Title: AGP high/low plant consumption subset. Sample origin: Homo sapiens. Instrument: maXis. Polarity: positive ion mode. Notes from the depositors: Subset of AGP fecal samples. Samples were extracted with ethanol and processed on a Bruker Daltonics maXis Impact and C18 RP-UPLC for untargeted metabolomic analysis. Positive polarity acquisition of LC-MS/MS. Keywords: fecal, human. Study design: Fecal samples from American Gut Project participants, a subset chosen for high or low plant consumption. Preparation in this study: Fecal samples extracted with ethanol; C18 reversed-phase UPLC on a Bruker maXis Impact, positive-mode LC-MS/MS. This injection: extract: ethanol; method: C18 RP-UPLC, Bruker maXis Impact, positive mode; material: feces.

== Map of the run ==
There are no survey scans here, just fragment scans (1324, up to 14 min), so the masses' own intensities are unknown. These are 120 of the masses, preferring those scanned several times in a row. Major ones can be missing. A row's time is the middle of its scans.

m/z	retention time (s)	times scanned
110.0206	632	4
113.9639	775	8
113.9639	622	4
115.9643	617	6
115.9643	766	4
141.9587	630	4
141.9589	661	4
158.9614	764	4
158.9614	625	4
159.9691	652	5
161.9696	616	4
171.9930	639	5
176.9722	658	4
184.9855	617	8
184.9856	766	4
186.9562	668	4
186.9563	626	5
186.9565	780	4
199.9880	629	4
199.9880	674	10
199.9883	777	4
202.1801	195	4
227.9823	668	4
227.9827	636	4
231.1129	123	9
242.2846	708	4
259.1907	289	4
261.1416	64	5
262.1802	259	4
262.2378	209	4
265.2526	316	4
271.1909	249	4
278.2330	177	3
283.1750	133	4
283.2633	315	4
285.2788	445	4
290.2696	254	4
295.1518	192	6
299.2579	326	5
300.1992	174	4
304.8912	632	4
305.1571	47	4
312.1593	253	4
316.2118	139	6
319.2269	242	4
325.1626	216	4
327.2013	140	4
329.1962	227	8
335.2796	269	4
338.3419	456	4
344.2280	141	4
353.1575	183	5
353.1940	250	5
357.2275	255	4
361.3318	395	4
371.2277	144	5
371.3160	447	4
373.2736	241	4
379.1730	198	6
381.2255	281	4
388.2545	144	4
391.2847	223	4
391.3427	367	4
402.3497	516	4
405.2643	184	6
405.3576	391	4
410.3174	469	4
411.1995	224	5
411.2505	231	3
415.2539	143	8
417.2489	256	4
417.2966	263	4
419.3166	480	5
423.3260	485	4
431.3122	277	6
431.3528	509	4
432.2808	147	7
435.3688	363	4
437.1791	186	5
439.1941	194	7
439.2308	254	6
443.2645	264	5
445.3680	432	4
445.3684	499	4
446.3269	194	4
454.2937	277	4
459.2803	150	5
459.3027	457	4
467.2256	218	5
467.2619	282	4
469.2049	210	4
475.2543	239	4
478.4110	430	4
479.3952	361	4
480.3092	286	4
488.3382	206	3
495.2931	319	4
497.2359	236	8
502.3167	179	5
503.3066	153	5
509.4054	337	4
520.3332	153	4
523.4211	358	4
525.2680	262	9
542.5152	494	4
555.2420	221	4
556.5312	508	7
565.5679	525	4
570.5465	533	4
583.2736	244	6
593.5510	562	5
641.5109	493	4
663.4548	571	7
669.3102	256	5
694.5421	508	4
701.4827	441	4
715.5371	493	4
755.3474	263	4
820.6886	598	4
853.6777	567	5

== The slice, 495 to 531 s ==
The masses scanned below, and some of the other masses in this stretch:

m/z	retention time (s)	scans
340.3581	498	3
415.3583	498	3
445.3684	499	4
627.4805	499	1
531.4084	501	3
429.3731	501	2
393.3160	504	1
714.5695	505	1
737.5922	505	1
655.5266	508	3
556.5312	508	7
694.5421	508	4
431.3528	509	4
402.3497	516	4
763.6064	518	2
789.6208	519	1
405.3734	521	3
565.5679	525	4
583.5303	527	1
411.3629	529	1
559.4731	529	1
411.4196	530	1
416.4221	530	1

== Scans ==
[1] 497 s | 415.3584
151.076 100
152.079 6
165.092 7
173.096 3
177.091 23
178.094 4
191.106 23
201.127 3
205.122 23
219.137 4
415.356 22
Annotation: Assigned product ions: 177.091 C11H13O2+, 151.076 C9H11O2+. Tentative composition C28H47O2+. Confidence 0.87. Class: Prenol lipids.
Ranked candidates for C28H46O2 [M+H]+: 0.25 CC(C)=CCCC(C)CCCC(C)CCCC1(C)CCc2cc(O)c(C)c(C)c2O1; 0.13 CC(C)=CCCC(C)CCCC(C)CCCC1(C)CCc2c(C)c(O)cc(C)c2O1; 0.62 other

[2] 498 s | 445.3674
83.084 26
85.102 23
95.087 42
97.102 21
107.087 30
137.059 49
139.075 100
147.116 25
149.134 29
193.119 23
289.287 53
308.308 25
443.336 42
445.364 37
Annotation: Peaks explained: 147.116 C11H15+, 137.059 C8H9O2+, 107.087 C8H11+, 85.102 C6H13+. Tentative composition C29H49O3+.

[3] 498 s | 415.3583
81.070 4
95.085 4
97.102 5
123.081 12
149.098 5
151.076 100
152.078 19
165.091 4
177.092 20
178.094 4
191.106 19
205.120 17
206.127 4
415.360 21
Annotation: Formula candidates: C28H47O2+, score 0.34. By mass alone: 151.076 C9H11O2+, 123.081 C8H11O+.

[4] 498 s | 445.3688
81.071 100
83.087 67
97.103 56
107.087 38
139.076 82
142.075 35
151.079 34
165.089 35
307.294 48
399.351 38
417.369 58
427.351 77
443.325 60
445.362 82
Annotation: By mass alone: 139.076 C8H11O2+, 81.071 C6H9+.

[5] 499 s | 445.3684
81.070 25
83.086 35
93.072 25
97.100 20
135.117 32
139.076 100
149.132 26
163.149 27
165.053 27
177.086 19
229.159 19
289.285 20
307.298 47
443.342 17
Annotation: Assigned ions: 163.149 C12H19+, 139.076 C8H11O2+, 135.117 C10H15+, 83.086 C6H11+. Tentative composition C29H49O3+.

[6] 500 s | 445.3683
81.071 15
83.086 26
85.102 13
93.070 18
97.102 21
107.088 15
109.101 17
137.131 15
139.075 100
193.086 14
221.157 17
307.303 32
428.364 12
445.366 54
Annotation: By mass alone: 109.101 C8H13+, 97.102 C7H13+, 93.070 C7H9+, 83.086 C6H11+.

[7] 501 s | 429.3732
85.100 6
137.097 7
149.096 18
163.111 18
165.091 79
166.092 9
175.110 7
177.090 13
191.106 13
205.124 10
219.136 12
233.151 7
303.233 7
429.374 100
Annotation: Ion formula C29H49O2+; adduct and structure open. A better scan would help confirm this. Confidence 0.97.

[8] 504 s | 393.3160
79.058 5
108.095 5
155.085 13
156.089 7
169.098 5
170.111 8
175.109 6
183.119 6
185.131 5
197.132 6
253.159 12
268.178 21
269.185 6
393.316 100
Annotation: Unassigned.

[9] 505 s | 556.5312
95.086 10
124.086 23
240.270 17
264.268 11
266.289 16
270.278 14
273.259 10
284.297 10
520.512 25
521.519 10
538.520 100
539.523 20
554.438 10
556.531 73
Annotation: Assigned ions: 538.520 C34H68NO3+, 273.259 C20H33+, 264.268 C18H34N+, 95.086 C7H11+. A weak lead: Cer 34:0;O3, C34H69NO4, [M+H]+.

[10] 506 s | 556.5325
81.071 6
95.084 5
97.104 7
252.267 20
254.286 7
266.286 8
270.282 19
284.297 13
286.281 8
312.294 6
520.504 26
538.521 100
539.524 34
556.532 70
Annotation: Ion formula C34H70NO4+; adduct and structure open. A better scan would help confirm this.

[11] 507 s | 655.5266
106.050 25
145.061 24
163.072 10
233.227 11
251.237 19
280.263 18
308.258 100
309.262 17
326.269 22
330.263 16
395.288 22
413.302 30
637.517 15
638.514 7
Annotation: Assigned ions: 637.517 C37H69N2O6+, 413.302 C22H41N2O5+, 326.269 C19H36NO3+, 251.237 C17H31O+, 145.061 C5H9N2O3+, 106.050 C3H8NO3+. Ion formula C37H71N2O7+; adduct and structure open. Confidence 1.00. Class: Carboxylic acids and derivatives.

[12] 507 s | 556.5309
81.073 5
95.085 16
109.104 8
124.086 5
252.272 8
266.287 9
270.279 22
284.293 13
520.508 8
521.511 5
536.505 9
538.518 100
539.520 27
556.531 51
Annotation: A weak lead: Cer 34:0;O3, C34H69NO4, [M+H]+. A better scan would help confirm this. Confidence 0.54.

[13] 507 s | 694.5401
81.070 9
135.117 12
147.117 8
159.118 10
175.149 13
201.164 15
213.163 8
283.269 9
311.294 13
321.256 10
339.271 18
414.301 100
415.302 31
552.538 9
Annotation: By mass alone: 159.118 C12H15+, 147.117 C11H15+, 135.117 C10H15+, 81.070 C6H9+.

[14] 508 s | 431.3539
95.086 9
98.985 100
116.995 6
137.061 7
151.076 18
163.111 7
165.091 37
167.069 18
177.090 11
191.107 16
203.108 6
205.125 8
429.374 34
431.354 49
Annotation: By mass alone: 151.076 C9H11O2+, 95.086 C7H11+.

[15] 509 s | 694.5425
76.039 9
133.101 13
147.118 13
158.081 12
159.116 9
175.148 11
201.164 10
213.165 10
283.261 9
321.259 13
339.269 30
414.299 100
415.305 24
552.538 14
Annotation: By mass alone: 158.081 C7H12NO3+, 76.039 C2H6NO2+.

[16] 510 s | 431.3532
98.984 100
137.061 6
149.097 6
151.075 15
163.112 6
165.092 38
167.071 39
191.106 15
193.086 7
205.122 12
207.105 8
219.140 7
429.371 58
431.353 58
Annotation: By mass alone: 167.071 C9H11O3+, 165.092 C10H13O2+, 137.061 C8H9O2+.

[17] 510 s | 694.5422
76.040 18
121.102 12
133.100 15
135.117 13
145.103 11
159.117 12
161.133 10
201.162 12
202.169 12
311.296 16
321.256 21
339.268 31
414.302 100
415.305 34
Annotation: By mass alone: 161.133 C12H17+, 159.117 C12H15+, 135.117 C10H15+, 76.040 C2H6NO2+.

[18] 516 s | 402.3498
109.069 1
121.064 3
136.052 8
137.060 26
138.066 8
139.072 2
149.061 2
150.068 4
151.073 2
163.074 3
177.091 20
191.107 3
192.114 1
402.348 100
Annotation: Formula candidates: C23H49NO2P+, score 0.16. By mass alone: 137.060 C8H9O2+.

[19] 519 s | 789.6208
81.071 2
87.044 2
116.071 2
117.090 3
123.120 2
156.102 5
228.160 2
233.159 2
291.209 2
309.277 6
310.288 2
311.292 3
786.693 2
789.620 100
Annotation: By mass alone: 116.071 C5H10NO2+, 87.044 C4H7O2+.

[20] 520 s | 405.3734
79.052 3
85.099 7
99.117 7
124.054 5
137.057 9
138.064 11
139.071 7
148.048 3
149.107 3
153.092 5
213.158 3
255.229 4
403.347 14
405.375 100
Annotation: By mass alone: 153.092 C9H13O2+, 99.117 C7H15+.

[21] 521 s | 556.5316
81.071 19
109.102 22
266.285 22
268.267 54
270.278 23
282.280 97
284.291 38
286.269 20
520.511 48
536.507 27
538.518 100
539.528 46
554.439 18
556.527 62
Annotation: Precursor loses 2 H2O to 520.511. By mass alone: 109.102 C8H13+.

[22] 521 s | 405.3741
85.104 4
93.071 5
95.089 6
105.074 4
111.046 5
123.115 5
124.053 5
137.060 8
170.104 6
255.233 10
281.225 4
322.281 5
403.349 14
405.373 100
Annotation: By mass alone: 170.104 C6H12N5O+, 137.060 C8H9O2+, 93.071 C7H9+.

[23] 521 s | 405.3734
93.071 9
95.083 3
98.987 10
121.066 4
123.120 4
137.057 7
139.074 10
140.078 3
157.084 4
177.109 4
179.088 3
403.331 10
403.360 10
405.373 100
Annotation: Unassigned.

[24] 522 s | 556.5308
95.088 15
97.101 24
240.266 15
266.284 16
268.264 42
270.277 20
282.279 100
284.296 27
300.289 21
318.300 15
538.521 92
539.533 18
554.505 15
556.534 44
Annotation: Fragment formulas: 538.521 C34H68NO3+, 268.264 C17H34NO+. Ion formula C34H70NO4+; adduct and structure open.

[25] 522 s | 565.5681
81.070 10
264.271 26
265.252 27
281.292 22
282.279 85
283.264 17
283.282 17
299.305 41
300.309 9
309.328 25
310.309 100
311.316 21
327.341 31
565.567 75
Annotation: Tentative composition C36H73N2O2+. This spectrum alone may not be enough to confirm it.

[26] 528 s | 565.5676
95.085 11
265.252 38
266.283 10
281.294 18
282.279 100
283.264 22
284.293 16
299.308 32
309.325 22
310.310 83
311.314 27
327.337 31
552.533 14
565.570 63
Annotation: Assigned product ions: 327.337 C20H43N2O+, 310.310 C20H40NO+, 282.279 C18H36NO+. Tentative composition C36H73N2O2+. Confidence 0.58.
Ranked candidates for C36H72N2O2 [M+H]+: 0.21 N-[2-(hexadecanoylamino)ethyl]octadecanamide, CCCCCCCCCCCCCCCCCC(=O)NCCNC(=O)CCCCCCCCCCCCCCC; 0.10 N-[4-(hexadecanoylamino)butyl]hexadecanamide, CCCCCCCCCCCCCCCC(=O)NCCCCNC(=O)CCCCCCCCCCCCCCC; 0.69 other

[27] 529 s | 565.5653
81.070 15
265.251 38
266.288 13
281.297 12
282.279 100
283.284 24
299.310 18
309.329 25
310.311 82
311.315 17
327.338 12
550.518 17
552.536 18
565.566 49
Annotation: Tentative composition C36H73N2O2+. This spectrum alone may not be enough to confirm it. Confidence 0.53.
Ranked candidates for C36H72N2O2 [M+H]+: 0.07 N-[2-(hexadecanoylamino)ethyl]octadecanamide, CCCCCCCCCCCCCCCCCC(=O)NCCNC(=O)CCCCCCCCCCCCCCC; 0.03 CCCCCCCCCCCCCCCC(=O)NCCN(CC)C(=O)CCCCCCCCCCCCCCC (in silico); 0.90 other

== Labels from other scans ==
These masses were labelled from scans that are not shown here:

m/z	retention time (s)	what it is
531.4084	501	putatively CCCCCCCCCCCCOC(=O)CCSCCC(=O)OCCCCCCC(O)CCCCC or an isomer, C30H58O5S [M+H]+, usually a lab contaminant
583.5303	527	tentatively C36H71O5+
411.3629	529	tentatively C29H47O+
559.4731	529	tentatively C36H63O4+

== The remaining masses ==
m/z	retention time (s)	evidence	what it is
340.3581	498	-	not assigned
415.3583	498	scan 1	tentatively C28H47O2+
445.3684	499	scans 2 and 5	tentatively C29H49O3+
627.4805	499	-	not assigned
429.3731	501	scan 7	probably C29H49O2+
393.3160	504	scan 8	not assigned
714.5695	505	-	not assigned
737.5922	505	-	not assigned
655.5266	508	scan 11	C37H71N2O7+
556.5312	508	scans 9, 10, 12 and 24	tentatively Cer 34:0;O3, C34H69NO4 [M+H]+
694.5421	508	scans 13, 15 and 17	not assigned
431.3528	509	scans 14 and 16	not assigned
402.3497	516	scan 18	not assigned
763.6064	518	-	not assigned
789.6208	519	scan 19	not assigned
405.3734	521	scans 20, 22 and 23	not assigned
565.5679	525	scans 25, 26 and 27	tentatively C36H73N2O2+
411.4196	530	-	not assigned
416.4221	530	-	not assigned